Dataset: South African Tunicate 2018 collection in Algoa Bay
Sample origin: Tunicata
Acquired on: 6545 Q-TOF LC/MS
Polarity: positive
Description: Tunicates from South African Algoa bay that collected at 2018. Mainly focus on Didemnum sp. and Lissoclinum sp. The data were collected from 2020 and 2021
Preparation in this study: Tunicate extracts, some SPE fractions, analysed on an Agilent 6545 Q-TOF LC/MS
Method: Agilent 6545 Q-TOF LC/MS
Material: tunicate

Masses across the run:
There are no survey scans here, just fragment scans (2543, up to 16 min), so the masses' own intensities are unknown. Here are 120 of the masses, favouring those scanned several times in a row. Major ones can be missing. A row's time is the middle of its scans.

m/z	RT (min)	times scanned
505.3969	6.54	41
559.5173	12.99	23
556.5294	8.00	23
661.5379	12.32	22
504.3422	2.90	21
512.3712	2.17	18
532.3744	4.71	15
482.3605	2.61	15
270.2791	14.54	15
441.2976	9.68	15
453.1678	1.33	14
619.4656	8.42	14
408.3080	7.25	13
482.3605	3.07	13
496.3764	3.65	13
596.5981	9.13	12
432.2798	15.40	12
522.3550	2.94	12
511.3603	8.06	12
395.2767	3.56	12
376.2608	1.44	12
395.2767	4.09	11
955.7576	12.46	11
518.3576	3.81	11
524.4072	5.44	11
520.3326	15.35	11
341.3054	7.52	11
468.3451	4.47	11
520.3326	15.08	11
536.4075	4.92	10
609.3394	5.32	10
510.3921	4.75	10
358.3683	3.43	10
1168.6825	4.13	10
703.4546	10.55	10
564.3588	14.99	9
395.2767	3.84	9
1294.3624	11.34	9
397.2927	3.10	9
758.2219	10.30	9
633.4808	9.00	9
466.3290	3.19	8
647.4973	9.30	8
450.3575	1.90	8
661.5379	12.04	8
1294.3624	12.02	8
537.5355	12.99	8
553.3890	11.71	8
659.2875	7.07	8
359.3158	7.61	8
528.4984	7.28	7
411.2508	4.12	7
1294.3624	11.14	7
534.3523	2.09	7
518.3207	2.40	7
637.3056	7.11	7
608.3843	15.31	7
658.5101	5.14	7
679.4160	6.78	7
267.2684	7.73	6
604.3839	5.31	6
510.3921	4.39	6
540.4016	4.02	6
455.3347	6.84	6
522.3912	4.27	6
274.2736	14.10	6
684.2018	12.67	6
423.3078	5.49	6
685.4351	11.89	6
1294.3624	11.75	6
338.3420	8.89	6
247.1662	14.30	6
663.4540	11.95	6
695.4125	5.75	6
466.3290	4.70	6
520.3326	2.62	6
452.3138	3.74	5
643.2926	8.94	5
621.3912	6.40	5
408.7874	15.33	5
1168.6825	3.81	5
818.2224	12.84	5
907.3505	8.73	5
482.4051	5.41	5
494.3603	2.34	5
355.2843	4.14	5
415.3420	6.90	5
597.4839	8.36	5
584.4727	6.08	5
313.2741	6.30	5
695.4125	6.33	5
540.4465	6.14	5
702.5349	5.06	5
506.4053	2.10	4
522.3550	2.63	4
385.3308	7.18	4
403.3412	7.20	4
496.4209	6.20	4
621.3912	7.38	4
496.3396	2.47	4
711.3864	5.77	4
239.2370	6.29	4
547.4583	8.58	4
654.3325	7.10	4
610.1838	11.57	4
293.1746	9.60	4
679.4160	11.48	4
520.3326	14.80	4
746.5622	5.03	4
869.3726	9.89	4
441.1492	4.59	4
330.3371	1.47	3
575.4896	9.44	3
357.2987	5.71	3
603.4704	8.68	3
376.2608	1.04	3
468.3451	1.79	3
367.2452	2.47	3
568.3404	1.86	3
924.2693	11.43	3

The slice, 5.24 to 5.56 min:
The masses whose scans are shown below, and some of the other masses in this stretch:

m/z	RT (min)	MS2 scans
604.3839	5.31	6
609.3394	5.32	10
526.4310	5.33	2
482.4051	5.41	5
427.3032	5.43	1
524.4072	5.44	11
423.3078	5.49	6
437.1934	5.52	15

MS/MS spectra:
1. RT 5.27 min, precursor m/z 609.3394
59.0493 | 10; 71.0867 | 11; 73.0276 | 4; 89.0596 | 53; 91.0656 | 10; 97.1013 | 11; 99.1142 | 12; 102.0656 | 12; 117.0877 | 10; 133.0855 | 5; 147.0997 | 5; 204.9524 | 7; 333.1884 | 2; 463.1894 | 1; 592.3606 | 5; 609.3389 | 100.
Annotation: Ion formula probably C34H50NaO8+.
Peak formulas, by exact mass: m/z 59.0493 C3H7O+; m/z 73.0276 C3H5O2+; m/z 97.1013 C7H13+; m/z 609.3389 C34H50NaO8+ (precursor)

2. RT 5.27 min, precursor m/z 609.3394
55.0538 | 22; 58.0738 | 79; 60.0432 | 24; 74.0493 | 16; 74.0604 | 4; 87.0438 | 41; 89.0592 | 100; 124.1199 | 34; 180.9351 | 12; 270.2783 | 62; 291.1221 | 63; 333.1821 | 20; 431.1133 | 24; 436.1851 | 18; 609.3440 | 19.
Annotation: Ion formula probably C34H50NaO8+. A better scan would help confirm this.
Peak formulas, by exact mass: m/z 55.0538 C4H7+; m/z 87.0438 C4H7O2+; m/z 291.1221 C16H19O5+; m/z 333.1821 C21H26NaO2+; m/z 436.1851 C24H29NaO6+•; m/z 609.3440 C34H50NaO8+ (precursor)

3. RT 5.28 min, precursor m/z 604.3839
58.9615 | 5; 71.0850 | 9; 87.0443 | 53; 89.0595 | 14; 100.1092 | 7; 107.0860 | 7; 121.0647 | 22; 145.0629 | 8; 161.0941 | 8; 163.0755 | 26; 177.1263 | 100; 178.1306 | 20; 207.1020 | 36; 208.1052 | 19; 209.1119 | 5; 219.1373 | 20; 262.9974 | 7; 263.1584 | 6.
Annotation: Likely Cc1cc(CCC(=O)OCCOCCOCCOC(=O)CCc2cc(C)c(O)c(C(C)(C)C)c2)cc(C(C)(C)C)c1O (C34H50O8, [M+NH4]+). Likely class: Benzene and substituted derivatives.
Chance of each structure for C34H50O8 [M+NH4]+: Cc1cc(CCC(=O)OCCOCCOCCOC(=O)CCc2cc(C)c(O)c(C(C)(C)C)c2)cc(C(C)(C)C)c1O, p=0.82; something else, p=0.18
Peak formulas, by exact mass: m/z 71.0850 C5H11+; m/z 87.0443 C4H7O2+; m/z 107.0860 C8H11+; m/z 121.0647 C8H9O+; m/z 163.0755 C10H11O2+; m/z 177.1263 C12H17O+; m/z 207.1020 C12H15O3+; m/z 219.1373 C14H19O2+

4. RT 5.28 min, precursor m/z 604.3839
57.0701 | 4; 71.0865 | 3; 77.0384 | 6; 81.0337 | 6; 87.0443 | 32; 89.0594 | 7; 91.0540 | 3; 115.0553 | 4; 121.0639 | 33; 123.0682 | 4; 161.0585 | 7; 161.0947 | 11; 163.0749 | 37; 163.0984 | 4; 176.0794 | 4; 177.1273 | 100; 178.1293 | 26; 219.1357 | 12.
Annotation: Likely Cc1cc(CCC(=O)OCCOCCOCCOC(=O)CCc2cc(C)c(O)c(C(C)(C)C)c2)cc(C(C)(C)C)c1O (C34H50O8, [M+NH4]+). Likely class: Benzene and substituted derivatives.
Chance of each structure for C34H50O8 [M+NH4]+: Cc1cc(CCC(=O)OCCOCCOCCOC(=O)CCc2cc(C)c(O)c(C(C)(C)C)c2)cc(C(C)(C)C)c1O, p=0.71; Cc1cc(CCC(=O)OCCOCCOCCOC(=O)CCc2cc(C)c(O)c(C(C)(C)C)c2)cc(CC(C)C)c1O, p=0.03; something else, p=0.26
Peak formulas, by exact mass: m/z 77.0384 C6H5+ phenyl; m/z 81.0337 C5H5O+; m/z 87.0443 C4H7O2+; m/z 121.0639 C8H9O+; m/z 161.0585 C10H9O2+; m/z 163.0749 C10H11O2+; m/z 177.1273 C12H17O+

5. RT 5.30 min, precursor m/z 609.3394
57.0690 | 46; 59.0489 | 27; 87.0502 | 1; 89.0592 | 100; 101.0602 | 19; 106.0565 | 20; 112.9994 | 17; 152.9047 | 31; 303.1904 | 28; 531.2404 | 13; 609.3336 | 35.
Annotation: Appears at about the same time as scan 3, and together they fit one molecule, C34H50O8, as [M+NH4]+ there and [M+Na]+ here. The ion is then C34H50NaO8+.
Peak formulas, by exact mass: m/z 57.0690 C4H9+; m/z 59.0489 C3H7O+; m/z 101.0602 C5H9O2+; m/z 609.3336 C34H50NaO8+ (precursor)

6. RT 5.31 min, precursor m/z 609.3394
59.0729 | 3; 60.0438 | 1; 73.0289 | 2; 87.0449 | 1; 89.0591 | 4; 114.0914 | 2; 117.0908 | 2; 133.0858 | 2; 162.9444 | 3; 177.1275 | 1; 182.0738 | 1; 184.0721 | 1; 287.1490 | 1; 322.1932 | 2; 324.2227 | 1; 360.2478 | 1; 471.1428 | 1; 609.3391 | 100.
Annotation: Elutes with scan 3, and the two masses fit one molecule, C34H50O8, as [M+NH4]+ there and [M+Na]+ here. So this ion is probably C34H50NaO8+.
Peak formulas, by exact mass: m/z 73.0289 C3H5O2+; m/z 87.0449 C4H7O2+; m/z 117.0908 C6H13O2+; m/z 177.1275 C12H17O+; m/z 287.1490 C14H23O6+; m/z 322.1932 C22H26O2+•; m/z 609.3391 C34H50NaO8+ (precursor)

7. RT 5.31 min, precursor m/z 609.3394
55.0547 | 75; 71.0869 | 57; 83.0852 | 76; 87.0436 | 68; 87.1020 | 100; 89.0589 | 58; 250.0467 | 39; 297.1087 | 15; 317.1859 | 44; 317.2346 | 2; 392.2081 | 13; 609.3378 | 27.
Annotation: Appears at about the same time as scan 3, and together they fit one molecule, C34H50O8, as [M+NH4]+ there and [M+Na]+ here. So this ion is probably C34H50NaO8+.
Peak formulas, by exact mass: m/z 55.0547 C4H7+; m/z 83.0852 C6H11+; m/z 87.0436 C4H7O2+; m/z 250.0467 C12H10O6+•; m/z 297.1087 C16H18NaO4+; m/z 609.3378 C34H50NaO8+ (precursor)

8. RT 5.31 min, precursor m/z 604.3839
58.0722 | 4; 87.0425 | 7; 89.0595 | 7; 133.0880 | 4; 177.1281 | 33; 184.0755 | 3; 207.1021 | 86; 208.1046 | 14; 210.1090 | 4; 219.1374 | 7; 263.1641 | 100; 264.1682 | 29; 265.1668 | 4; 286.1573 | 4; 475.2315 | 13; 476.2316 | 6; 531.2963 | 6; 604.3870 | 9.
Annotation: Likely Cc1cc(CCC(=O)OCCOCCOCCOC(=O)CCc2cc(C)c(O)c(C(C)(C)C)c2)cc(C(C)(C)C)c1O (C34H50O8, [M+NH4]+).
Chance of each structure for C34H50O8 [M+NH4]+: Cc1cc(CCC(=O)OCCOCCOCCOC(=O)CCc2cc(C)c(O)c(C(C)(C)C)c2)cc(C(C)(C)C)c1O, p=0.73; Cc1cc(O)c(C(C)(C)C)cc1CCC(=O)OCCOCCOCCOC(=O)CCc1cc(C(C)(C)C)c(O)cc1C, p=0.05; something else, p=0.22
Peak formulas, by exact mass: m/z 177.1281 C12H17O+; m/z 207.1021 C12H15O3+; m/z 219.1374 C14H19O2+; m/z 263.1641 C16H23O3+; m/z 475.2315 C26H35O8+; m/z 604.3870 C34H54NO8+ (precursor)

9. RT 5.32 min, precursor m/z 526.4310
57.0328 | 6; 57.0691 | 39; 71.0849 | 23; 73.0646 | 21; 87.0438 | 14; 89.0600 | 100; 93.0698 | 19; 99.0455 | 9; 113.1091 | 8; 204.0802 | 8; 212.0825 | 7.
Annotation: Ion formula probably C27H60NO8+. A better scan would help confirm this.
Chance of each structure for C27H56O8 [M+NH4]+: CCCCCCCCCCCCCOCCOCCOCCOCCOCCOCCOCCO, p=0.24; CCCCCCCOCCOCCOCCOCCOCCOCCOCCOCCCCCC, p=0.03; something else, p=0.73
Peak formulas, by exact mass: m/z 57.0328 C3H5O+; m/z 57.0691 C4H9+; m/z 71.0849 C5H11+; m/z 73.0646 C4H9O+; m/z 87.0438 C4H7O2+; m/z 93.0698 C7H9+

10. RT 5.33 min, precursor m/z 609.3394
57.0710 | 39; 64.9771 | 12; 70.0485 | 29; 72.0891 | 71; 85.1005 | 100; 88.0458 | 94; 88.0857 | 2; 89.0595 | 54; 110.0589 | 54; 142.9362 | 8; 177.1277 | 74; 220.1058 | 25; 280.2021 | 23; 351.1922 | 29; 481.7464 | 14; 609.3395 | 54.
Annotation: Appears at about the same time as scan 3, and the two masses fit one molecule, C34H50O8, as [M+NH4]+ there and [M+Na]+ here. The ion is then C34H50NaO8+.

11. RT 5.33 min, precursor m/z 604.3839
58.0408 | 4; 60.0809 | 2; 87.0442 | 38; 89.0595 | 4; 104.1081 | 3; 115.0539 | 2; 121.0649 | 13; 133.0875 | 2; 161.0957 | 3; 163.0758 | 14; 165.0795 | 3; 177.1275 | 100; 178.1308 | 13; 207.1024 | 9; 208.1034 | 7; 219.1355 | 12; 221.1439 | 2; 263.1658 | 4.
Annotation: [M+NH4]+ of C34H50O8; best candidate, uncertain: Cc1cc(CCC(=O)OCCOCCOCCOC(=O)CCc2cc(C)c(O)c(C(C)(C)C)c2)cc(C(C)(C)C)c1O. Likely class: Benzene and substituted derivatives.
Chance of each structure for C34H50O8 [M+NH4]+: Cc1cc(CCC(=O)OCCOCCOCCOC(=O)CCc2cc(C)c(O)c(C(C)(C)C)c2)cc(C(C)(C)C)c1O, p=0.69; Cc1cc(CCC(=O)OCCOCCOCCOC(=O)CCc2cc(C)c(O)c(C(C)(C)C)c2)cc(CC(C)C)c1O, p=0.03; something else, p=0.28
Peak formulas, by exact mass: m/z 87.0442 C4H7O2+; m/z 121.0649 C8H9O+; m/z 163.0758 C10H11O2+; m/z 177.1275 C12H17O+

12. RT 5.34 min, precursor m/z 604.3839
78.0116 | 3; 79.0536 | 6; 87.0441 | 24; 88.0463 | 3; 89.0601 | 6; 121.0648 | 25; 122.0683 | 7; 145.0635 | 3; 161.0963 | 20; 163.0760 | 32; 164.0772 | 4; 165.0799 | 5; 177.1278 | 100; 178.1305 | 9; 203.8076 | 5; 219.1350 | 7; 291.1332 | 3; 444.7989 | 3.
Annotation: Likely Cc1cc(CCC(=O)OCCOCCOCCOC(=O)CCc2cc(C)c(O)c(C(C)(C)C)c2)cc(C(C)(C)C)c1O (C34H50O8, [M+NH4]+). Likely class: Benzene and substituted derivatives.
Chance of each structure for C34H50O8 [M+NH4]+: Cc1cc(CCC(=O)OCCOCCOCCOC(=O)CCc2cc(C)c(O)c(C(C)(C)C)c2)cc(C(C)(C)C)c1O, p=0.71; Cc1cc(CCC(=O)OCCOCCOCCOC(=O)CCc2cc(C)c(O)c(C(C)(C)C)c2)cc(CC(C)C)c1O, p=0.03; something else, p=0.26
Peak formulas, by exact mass: m/z 79.0536 C6H7+; m/z 87.0441 C4H7O2+; m/z 121.0648 C8H9O+; m/z 161.0963 C11H13O+; m/z 163.0760 C10H11O2+; m/z 177.1278 C12H17O+

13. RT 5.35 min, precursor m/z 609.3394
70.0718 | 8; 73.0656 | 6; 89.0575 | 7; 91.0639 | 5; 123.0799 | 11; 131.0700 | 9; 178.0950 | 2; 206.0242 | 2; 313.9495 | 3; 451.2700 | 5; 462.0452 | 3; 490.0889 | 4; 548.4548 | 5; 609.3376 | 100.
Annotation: Comes out with scan 3, and together they fit one molecule, C34H50O8, as [M+NH4]+ there and [M+Na]+ here. The ion is then C34H50NaO8+.

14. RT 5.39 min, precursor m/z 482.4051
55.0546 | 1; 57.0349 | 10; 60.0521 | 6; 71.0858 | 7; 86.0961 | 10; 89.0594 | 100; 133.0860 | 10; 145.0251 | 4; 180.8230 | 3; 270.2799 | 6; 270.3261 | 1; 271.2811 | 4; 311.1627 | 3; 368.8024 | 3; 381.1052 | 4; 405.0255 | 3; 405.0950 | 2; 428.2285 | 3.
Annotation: Likely formula C25H52O7 ([M+NH4]+, ion C25H56NO7+). Likely class: Organooxygen compounds. A better scan would help confirm this.
Chance of each structure for C25H52O7 [M+NH4]+: CCCCCCCCCCCCCOCCOCCOCCOCCOCCOCCO, p=0.34; something else, p=0.66
Peak formulas, by exact mass: m/z 71.0858 C5H11+

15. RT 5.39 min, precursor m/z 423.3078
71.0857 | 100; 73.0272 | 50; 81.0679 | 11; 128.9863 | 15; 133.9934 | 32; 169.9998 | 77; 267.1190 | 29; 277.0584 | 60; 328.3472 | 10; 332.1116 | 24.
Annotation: Ion formula probably C23H44NaO5+.

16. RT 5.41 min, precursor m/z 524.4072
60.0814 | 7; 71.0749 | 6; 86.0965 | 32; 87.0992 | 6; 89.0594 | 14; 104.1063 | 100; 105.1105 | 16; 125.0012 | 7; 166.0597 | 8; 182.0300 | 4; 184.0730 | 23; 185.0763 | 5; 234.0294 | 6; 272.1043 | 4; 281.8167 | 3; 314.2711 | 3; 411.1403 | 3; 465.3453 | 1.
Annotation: Likely formula C27H58NO6P ([M+H]+, ion C27H59NO6P+). Likely class: Glycerophospholipids.
Peak formulas, by exact mass: m/z 60.0814 C3H10N+; m/z 86.0965 C5H12N+; m/z 104.1063 C5H14NO+; m/z 184.0730 C5H15NO4P+

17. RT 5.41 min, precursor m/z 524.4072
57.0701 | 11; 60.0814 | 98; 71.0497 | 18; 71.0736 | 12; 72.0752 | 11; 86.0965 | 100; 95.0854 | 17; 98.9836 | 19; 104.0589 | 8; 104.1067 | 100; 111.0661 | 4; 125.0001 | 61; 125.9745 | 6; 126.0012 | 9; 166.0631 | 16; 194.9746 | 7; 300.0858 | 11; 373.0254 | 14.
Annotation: Likely formula C27H58NO6P ([M+H]+, ion C27H59NO6P+). Likely class: Glycerophospholipids.
Chance of each structure for C27H58NO6P [M+H]+: Edelfosine, CCCCCCCCCCCCCCCCCCOCC(COP(=O)([O-])OCC[N+](C)(C)C)OC, p=0.27; something else, p=0.73
Peak formulas, by exact mass: m/z 57.0701 C4H9+; m/z 60.0814 C3H10N+; m/z 71.0497 C4H7O+; m/z 86.0965 C5H12N+; m/z 95.0854 C7H11+; m/z 98.9836 H4O4P+; m/z 104.1067 C5H14NO+; m/z 125.0001 C2H6O4P+; m/z 166.0631 C5H13NO3P+

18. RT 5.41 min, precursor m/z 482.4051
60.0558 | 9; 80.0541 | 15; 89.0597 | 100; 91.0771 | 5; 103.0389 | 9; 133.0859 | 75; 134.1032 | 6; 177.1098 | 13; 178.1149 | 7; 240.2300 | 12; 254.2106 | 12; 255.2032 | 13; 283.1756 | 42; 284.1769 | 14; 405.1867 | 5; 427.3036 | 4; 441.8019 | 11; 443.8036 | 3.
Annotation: Likely formula C25H52O7 ([M+NH4]+, ion C25H56NO7+). Likely class: Organooxygen compounds. A better scan would help confirm this.
Chance of each structure for C25H52O7 [M+NH4]+: CCCCCCCCCCCCCOCCOCCOCCOCCOCCOCCO, p=0.22; CCCCCCCCCCCC(C)OCCOCCOCCOCCOCCOCCO (in silico), p=0.06; something else, p=0.72
Peak formulas, by exact mass: m/z 103.0389 C4H7O3+; m/z 254.2106 C15H28NO2+; m/z 283.1756 C12H27O7+

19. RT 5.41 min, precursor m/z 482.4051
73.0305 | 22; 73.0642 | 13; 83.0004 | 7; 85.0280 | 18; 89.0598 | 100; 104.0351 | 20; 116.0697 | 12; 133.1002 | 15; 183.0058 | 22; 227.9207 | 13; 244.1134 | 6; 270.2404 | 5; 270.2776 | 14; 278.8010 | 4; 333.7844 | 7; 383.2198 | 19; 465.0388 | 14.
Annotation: Composition C25H56NO7+; not identified further. Likely class: Organooxygen compounds. A better scan would help confirm this.
Peak formulas, by exact mass: m/z 73.0642 C4H9O+; m/z 85.0280 C4H5O2+; m/z 133.1002 C10H13+

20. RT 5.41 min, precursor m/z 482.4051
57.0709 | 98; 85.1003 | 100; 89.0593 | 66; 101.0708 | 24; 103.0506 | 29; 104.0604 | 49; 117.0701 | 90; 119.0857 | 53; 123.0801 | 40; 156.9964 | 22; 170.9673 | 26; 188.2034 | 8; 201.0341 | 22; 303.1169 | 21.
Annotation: Likely formula C25H52O7 ([M+NH4]+, ion C25H56NO7+). Likely class: Organooxygen compounds. A better scan would help confirm this.
Chance of each structure for C25H52O7 [M+NH4]+: CCCCCCCCCCCCCOCCOCCOCCOCCOCCOCCO, p=0.34; something else, p=0.66
Peak formulas, by exact mass: m/z 85.1003 C6H13+; m/z 117.0701 C9H9+; m/z 119.0857 C9H11+; m/z 123.0801 C8H11O+

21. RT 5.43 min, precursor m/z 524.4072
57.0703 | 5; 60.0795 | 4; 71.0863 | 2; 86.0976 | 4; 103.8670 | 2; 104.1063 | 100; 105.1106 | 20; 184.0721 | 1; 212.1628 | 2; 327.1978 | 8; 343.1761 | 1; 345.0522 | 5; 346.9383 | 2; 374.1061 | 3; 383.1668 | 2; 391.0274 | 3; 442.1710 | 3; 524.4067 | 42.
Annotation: Likely formula C27H58NO6P ([M+H]+, ion C27H59NO6P+). A better scan would help confirm this.
Peak formulas, by exact mass: m/z 57.0703 C4H9+; m/z 104.1063 C5H14NO+; m/z 524.4067 C27H59NO6P+ (precursor)

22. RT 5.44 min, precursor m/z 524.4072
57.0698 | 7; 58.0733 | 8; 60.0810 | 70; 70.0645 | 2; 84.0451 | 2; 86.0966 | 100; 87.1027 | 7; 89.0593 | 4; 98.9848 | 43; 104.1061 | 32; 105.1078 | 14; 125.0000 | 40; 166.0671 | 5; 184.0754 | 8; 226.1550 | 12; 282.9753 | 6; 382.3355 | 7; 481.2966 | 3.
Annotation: Likely formula C27H58NO6P ([M+H]+, ion C27H59NO6P+). Likely class: Glycerophospholipids.
Chance of each structure for C27H58NO6P [M+H]+: Edelfosine, CCCCCCCCCCCCCCCCCCOCC(COP(=O)([O-])OCC[N+](C)(C)C)OC, p=0.27; something else, p=0.73
Peak formulas, by exact mass: m/z 57.0698 C4H9+; m/z 60.0810 C3H10N+; m/z 86.0966 C5H12N+; m/z 98.9848 H4O4P+; m/z 104.1061 C5H14NO+; m/z 125.0000 C2H6O4P+

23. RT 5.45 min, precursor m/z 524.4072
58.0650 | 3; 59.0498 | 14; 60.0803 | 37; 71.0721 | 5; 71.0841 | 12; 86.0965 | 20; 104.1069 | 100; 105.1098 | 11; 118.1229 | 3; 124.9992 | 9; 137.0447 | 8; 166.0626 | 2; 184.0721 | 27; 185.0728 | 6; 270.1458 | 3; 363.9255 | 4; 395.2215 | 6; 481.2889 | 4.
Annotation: Likely formula C27H58NO6P ([M+H]+, ion C27H59NO6P+). Likely class: Glycerophospholipids.
Peak formulas, by exact mass: m/z 59.0498 C3H7O+; m/z 60.0803 C3H10N+; m/z 86.0965 C5H12N+; m/z 104.1069 C5H14NO+; m/z 124.9992 C2H6O4P+; m/z 184.0721 C5H15NO4P+

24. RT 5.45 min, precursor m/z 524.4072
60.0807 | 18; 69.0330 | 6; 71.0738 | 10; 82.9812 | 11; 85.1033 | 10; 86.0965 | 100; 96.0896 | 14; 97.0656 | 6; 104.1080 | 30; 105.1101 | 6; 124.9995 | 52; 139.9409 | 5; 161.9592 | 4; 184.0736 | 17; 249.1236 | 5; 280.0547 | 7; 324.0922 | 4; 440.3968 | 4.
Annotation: Likely formula C27H58NO6P ([M+H]+, ion C27H59NO6P+). A better scan would help confirm this.
Peak formulas, by exact mass: m/z 60.0807 C3H10N+; m/z 69.0330 C4H5O+; m/z 86.0965 C5H12N+; m/z 97.0656 C6H9O+; m/z 124.9995 C2H6O4P+; m/z 184.0736 C5H15NO4P+

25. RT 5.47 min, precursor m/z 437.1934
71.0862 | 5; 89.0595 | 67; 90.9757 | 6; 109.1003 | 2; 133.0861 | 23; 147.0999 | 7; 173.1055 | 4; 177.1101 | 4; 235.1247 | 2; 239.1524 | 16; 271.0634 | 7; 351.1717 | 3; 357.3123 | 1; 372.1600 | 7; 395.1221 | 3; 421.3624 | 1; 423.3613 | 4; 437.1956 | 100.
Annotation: By mass alone: 133.0861 C6H13O3+, 89.0595 C4H9O2+. Commonly read as 133.0861 (polyethylene glycol unit), 89.0595 (polyethylene glycol unit), though other structures fit.

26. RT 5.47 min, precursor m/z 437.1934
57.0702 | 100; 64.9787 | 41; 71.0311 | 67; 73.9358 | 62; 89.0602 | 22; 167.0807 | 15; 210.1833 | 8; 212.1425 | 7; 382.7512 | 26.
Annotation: Ion formula probably C24H30NaO6+. A better scan would help confirm this. Some main peaks are unassigned, so the spectrum may be mixed.

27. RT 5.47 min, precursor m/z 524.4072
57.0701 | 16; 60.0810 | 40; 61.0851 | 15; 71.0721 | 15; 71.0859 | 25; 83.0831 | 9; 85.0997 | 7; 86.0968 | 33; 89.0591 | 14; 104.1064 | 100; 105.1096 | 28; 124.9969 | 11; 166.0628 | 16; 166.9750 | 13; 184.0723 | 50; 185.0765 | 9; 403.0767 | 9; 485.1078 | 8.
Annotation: Likely formula C27H58NO6P ([M+H]+, ion C27H59NO6P+). A better scan would help confirm this.
Peak formulas, by exact mass: m/z 57.0701 C4H9+; m/z 60.0810 C3H10N+; m/z 71.0859 C5H11+; m/z 86.0968 C5H12N+; m/z 104.1064 C5H14NO+; m/z 166.0628 C5H13NO3P+; m/z 184.0723 C5H15NO4P+

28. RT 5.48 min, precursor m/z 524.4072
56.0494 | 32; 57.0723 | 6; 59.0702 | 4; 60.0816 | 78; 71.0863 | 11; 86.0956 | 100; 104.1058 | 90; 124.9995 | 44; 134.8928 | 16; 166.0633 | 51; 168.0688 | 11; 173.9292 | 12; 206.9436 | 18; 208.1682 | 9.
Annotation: Composition C27H59NO6P+; not identified further. A better scan would help confirm this.
Peak formulas, by exact mass: m/z 56.0494 C3H6N+; m/z 60.0816 C3H10N+; m/z 71.0863 C5H11+; m/z 86.0956 C5H12N+; m/z 124.9995 C2H6O4P+; m/z 166.0633 C5H13NO3P+

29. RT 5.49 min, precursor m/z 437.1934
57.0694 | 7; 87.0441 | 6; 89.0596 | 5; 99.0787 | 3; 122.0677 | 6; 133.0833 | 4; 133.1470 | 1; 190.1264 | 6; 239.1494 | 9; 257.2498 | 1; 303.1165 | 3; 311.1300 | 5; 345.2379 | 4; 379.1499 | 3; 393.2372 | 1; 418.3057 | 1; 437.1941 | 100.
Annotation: Ion formula probably C24H30NaO6+. A better scan would help confirm this.

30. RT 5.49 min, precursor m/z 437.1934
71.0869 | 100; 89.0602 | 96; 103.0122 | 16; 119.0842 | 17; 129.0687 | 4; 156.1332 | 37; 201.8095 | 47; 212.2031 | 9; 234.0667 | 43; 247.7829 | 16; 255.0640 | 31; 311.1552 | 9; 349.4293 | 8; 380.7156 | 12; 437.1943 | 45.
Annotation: Ion formula probably C24H30NaO6+. A better scan would help confirm this.

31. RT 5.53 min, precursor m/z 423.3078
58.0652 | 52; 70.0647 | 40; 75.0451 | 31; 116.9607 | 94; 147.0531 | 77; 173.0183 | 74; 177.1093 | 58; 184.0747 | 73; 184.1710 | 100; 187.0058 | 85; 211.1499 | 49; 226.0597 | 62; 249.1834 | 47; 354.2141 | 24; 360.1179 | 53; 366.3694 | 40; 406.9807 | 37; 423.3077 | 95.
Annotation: By mass alone: 70.0647 C4H8N+, 58.0652 C3H8N+. Commonly read as 70.0647 (proline immonium), though other structures fit.

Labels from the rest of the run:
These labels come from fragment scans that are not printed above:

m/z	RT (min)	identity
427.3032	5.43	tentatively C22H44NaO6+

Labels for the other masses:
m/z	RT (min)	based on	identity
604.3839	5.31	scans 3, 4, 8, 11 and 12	likely Cc1cc(CCC(=O)OCCOCCOCCOC(=O)CCc2cc(C)c(O)c(C(C)(C)C)c2)cc(C(C)(C)C)c1O, C34H50O8 [M+NH4]+, usually a lab contaminant
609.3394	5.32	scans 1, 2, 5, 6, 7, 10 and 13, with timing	probably [M+Na]+ of the molecule that gives 604.3839 (C34H50O8), usually a lab contaminant
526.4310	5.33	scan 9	tentatively C27H60NO8+
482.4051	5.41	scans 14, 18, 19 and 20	probably C25H52O7 [M+NH4]+
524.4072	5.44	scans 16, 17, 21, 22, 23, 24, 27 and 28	probably C27H58NO6P [M+H]+
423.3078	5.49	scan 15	tentatively C23H44NaO5+
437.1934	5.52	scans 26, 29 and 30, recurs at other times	tentatively C24H30NaO6+ (the spectrum may be mixed) (perhaps background, or a peak's tail)

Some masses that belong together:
- At 5.31 min, 2 masses probably come from one molecule, likely Cc1cc(CCC(=O)OCCOCCOCCOC(=O)CCc2cc(C)c(O)c(C(C)(C)C)c2)cc(C(C)(C)C)c1O (C34H50O8), usually a lab contaminant: 604.3839 [M+NH4]+ and 609.3394 [M+Na]+.